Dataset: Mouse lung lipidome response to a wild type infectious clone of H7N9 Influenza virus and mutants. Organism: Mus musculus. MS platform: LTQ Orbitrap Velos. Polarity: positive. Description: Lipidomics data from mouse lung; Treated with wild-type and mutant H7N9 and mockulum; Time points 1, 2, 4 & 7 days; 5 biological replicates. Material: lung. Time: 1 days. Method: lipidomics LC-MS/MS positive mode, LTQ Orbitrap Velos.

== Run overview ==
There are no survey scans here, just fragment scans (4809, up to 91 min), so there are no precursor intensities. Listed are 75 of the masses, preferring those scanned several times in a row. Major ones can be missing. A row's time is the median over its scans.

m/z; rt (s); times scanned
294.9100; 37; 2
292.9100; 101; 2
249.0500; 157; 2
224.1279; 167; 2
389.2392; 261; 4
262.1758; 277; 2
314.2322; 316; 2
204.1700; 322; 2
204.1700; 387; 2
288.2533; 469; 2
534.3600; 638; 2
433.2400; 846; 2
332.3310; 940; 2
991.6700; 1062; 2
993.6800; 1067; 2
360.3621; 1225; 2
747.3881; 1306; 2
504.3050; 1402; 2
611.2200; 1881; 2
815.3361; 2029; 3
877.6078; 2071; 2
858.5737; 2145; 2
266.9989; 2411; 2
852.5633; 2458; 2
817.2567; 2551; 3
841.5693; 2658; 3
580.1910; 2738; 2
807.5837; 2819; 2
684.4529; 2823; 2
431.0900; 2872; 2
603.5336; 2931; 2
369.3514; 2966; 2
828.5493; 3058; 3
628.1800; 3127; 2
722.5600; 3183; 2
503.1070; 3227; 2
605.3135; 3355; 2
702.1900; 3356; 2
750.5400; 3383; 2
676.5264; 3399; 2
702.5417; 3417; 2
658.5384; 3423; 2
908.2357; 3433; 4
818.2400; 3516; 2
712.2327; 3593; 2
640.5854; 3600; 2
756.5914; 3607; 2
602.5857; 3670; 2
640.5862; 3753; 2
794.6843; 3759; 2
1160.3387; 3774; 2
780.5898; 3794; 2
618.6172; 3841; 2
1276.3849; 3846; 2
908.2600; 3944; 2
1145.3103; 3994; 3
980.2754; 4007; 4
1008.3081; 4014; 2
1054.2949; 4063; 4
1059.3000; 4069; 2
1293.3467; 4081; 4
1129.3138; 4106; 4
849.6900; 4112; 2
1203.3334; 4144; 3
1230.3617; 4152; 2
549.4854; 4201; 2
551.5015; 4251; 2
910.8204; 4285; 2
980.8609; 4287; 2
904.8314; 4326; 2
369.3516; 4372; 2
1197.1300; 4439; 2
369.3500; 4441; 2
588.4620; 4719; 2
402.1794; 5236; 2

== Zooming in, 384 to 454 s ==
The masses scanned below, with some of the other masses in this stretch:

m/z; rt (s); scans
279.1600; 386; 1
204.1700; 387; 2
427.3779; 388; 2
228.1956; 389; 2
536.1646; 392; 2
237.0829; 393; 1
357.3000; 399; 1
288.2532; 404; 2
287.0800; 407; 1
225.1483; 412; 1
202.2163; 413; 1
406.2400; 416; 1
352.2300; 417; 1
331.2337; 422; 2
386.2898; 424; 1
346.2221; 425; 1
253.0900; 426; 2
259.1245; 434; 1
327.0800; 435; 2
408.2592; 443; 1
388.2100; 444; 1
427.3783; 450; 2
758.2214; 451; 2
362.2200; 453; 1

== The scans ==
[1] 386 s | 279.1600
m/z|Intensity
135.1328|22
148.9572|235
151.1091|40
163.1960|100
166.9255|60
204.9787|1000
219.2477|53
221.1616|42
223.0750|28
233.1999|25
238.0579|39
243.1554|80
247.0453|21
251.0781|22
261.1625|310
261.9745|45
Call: Ion formula probably C16H23O4+. A better scan would help confirm this. Some main peaks are unassigned, so the spectrum may be mixed.

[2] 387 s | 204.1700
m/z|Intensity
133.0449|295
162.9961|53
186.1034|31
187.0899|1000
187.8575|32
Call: Ion formula C9H22N3O2+; adduct and structure open. A better scan would help confirm this. Some main peaks are unassigned, so the spectrum may be mixed.

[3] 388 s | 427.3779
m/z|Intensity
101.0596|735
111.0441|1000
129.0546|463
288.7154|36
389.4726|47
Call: C26H51O4+; most likely C26H50O4 as [M+H]+. No structure assigned. Class: Fatty Acyls.
Structure candidates for C26H50O4 [M+H]+, most likely first:
- bis(8-methylnonyl) hexanedioate, CC(C)CCCCCCCOC(=O)CCCCC(=O)OCCCCCCCC(C)C: 21%
- didecyl hexanedioate, CCCCCCCCCCOC(=O)CCCCC(=O)OCCCCCCCCCC: 8%
- bis(5-methyl-2-propan-2-ylhexyl) hexanedioate, CC(C)CCC(COC(=O)CCCCC(=O)OCC(CCC(C)C)C(C)C)C(C)C: 3%
- other: 68%
Peaks:
- m/z 101.0596 C5H9O2+
- m/z 111.0441 C6H7O2+
- m/z 129.0546 C6H9O3+

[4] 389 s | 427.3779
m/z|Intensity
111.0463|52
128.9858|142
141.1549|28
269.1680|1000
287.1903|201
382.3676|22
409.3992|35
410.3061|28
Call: Ion formula C26H51O4+; adduct and structure open. A better scan would help confirm this. Some main peaks are unassigned, so the spectrum may be mixed.

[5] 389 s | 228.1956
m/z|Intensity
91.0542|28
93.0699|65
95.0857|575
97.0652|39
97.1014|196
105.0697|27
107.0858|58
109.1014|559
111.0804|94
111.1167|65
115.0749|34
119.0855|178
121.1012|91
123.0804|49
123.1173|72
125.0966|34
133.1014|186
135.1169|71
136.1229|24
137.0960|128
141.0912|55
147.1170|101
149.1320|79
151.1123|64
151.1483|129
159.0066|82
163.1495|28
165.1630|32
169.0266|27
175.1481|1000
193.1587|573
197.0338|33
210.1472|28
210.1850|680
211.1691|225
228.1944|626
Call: Ion formula C13H26NO2+; adduct and structure open. Class: Fatty Acyls.
Peaks:
- m/z 93.0699 C7H9+
- m/z 95.0857 C7H11+
- m/z 97.1014 C7H13+
- m/z 107.0858 C8H11+
- m/z 109.1014 C8H13+
- m/z 111.0804 C7H11O+
- m/z 111.1167 C8H15+
- m/z 119.0855 C9H11+
- m/z 121.1012 C9H13+
- m/z 123.0804 C8H11O+
- m/z 123.1173 C9H15+
- m/z 133.1014 C10H13+
- m/z 135.1169 C10H15+
- m/z 141.0912 C8H13O2+ loss of C5H13N
- m/z 147.1170 C11H15+
- m/z 149.1320 C11H17+
- m/z 151.1123 C10H15O+
- m/z 151.1483 C11H19+ loss of C2H7NO2
- m/z 175.1481 C13H19+ loss of 2 H2O + NH3
- m/z 193.1587 C13H21O+ loss of H2O + NH3
- m/z 210.1850 C13H24NO+ loss of H2O
- m/z 211.1691 C13H23O2+ loss of NH3
- m/z 228.1944 C13H26NO2+ (precursor)

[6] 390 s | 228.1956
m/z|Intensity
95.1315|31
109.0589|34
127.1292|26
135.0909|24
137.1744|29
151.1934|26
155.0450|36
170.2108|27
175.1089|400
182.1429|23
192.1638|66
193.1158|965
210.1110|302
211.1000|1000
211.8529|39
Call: Ion formula C13H26NO2+; adduct and structure open. A better scan would help confirm this. Some main peaks are unassigned, so the spectrum may be mixed.

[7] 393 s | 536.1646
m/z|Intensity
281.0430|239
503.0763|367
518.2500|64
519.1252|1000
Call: Reads as siloxane background ion. A better scan would help confirm this.

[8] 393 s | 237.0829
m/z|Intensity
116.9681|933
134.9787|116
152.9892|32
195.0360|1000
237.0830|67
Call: Reads as inorganic or metal-containing ion.

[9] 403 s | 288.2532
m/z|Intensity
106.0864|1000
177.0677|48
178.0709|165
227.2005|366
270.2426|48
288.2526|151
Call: Likely Lauryl diethanolamide, CCCCCCCCCCCC(=O)N(CCO)CCO or a close isomer (C16H33NO3, [M+H]+).
Structure candidates for C16H33NO3 [M+H]+, most likely first:
- Lauryl diethanolamide, CCCCCCCCCCCC(=O)N(CCO)CCO: 43%
- other: 57%
Peaks:
- m/z 106.0864 C4H12NO2+
- m/z 227.2005 C14H27O2+ loss of C2H7NO
- m/z 270.2426 C16H32NO2+ loss of H2O
- m/z 288.2526 C16H34NO3+ (precursor)

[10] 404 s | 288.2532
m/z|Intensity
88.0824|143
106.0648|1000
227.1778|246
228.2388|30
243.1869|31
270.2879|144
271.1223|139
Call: Likely Lauryl diethanolamide, CCCCCCCCCCCC(=O)N(CCO)CCO or a close isomer (C16H33NO3, [M+H]+). A better scan would help confirm this.
Peaks:
- m/z 106.0648 C7H8N+

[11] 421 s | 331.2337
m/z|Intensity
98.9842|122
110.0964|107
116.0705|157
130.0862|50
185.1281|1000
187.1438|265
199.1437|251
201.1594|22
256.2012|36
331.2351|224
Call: Candidate ion formulas, none certain: C15H31N4O4+ 0.83. Top candidate: [M+H]+ of C15H30N4O4. Assuming C15H31N4O4+: peaks explained: 199.1437 C10H19N2O2+, 187.1438 C9H19N2O2+, 185.1281 C9H17N2O2+, 130.0862 C6H12NO2+, 116.0705 C5H10NO2+, 110.0964 C7H12N+. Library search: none.

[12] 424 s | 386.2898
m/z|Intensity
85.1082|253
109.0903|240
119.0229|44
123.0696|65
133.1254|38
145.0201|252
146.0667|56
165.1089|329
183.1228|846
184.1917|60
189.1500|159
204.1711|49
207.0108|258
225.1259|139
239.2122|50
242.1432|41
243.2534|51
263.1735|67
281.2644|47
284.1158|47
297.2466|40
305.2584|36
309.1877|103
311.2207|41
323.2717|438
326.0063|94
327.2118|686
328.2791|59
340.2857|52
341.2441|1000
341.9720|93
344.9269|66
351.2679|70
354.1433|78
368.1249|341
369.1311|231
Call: Ion formula probably C21H40NO5+. A better scan would help confirm this. Some main peaks are unassigned, so the spectrum may be mixed.

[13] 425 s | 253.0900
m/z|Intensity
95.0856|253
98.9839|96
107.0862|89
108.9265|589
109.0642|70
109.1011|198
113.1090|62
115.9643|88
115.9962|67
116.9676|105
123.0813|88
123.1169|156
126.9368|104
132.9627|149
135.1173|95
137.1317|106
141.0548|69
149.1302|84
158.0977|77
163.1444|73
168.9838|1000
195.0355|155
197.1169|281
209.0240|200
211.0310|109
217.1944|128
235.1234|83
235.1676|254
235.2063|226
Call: Fragments with one fitting formula: 141.0548 C7H9O3+, 135.1173 C10H15+, 123.1169 C9H15+, 123.0813 C8H11O+, 109.1011 C8H13+, 107.0862 C8H11+, 95.0856 C7H11+. No confident formula. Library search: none.

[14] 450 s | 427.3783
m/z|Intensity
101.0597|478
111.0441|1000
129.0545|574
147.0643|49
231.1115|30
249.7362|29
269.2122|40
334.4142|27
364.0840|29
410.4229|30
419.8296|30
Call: C26H51O4+; most likely C26H50O4 as [M+H]+. No structure assigned.
Structure candidates for C26H50O4 [M+H]+, most likely first:
- bis(8-methylnonyl) hexanedioate, CC(C)CCCCCCCOC(=O)CCCCC(=O)OCCCCCCCC(C)C: 21%
- didecyl hexanedioate, CCCCCCCCCCOC(=O)CCCCC(=O)OCCCCCCCCCC: 8%
- bis(5-methyl-2-propan-2-ylhexyl) hexanedioate, CC(C)CCC(COC(=O)CCCCC(=O)OCC(CCC(C)C)C(C)C)C(C)C: 3%
- other: 68%
Peaks:
- m/z 101.0597 C5H9O2+
- m/z 111.0441 C6H7O2+
- m/z 129.0545 C6H9O3+
- m/z 147.0643 C6H11O4+
- m/z 269.2122 C16H29O3+

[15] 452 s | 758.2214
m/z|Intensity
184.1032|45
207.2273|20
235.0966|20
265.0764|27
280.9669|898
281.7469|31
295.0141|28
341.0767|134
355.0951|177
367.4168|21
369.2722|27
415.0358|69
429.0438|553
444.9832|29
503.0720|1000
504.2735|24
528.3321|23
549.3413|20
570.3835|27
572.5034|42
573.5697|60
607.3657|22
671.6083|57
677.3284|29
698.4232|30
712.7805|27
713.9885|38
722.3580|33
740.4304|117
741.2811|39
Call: Reads as siloxane background ion. A better scan would help confirm this.

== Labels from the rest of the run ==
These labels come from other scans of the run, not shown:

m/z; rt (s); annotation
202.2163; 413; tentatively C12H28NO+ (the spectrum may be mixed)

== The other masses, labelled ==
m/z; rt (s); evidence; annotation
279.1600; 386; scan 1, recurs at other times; tentatively C16H23O4+ (the spectrum may be mixed) (perhaps background, or a peak's tail)
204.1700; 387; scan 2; probably C9H22N3O2+ (the spectrum may be mixed)
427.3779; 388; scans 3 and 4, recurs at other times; probably C26H50O4 [M+H]+ (perhaps background, or a peak's tail)
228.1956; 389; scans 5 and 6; C13H26NO2+
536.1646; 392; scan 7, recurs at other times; probably a siloxane background ion (perhaps background, or a peak's tail)
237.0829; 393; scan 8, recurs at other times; probably an inorganic or metal-containing ion (perhaps background, or a peak's tail)
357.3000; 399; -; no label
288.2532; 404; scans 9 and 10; likely Lauryl diethanolamide or an isomer, C16H33NO3 [M+H]+, usually a lab contaminant
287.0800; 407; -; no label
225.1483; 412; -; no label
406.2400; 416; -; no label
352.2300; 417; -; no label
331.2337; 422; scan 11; no label
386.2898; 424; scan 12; tentatively C21H40NO5+ (the spectrum may be mixed)
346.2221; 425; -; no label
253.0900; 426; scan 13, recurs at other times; no label (perhaps background, or a peak's tail)
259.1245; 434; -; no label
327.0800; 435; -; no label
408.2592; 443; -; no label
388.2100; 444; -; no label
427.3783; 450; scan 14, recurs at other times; probably C26H50O4 [M+H]+ (perhaps background, or a peak's tail)
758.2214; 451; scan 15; probably a siloxane background ion
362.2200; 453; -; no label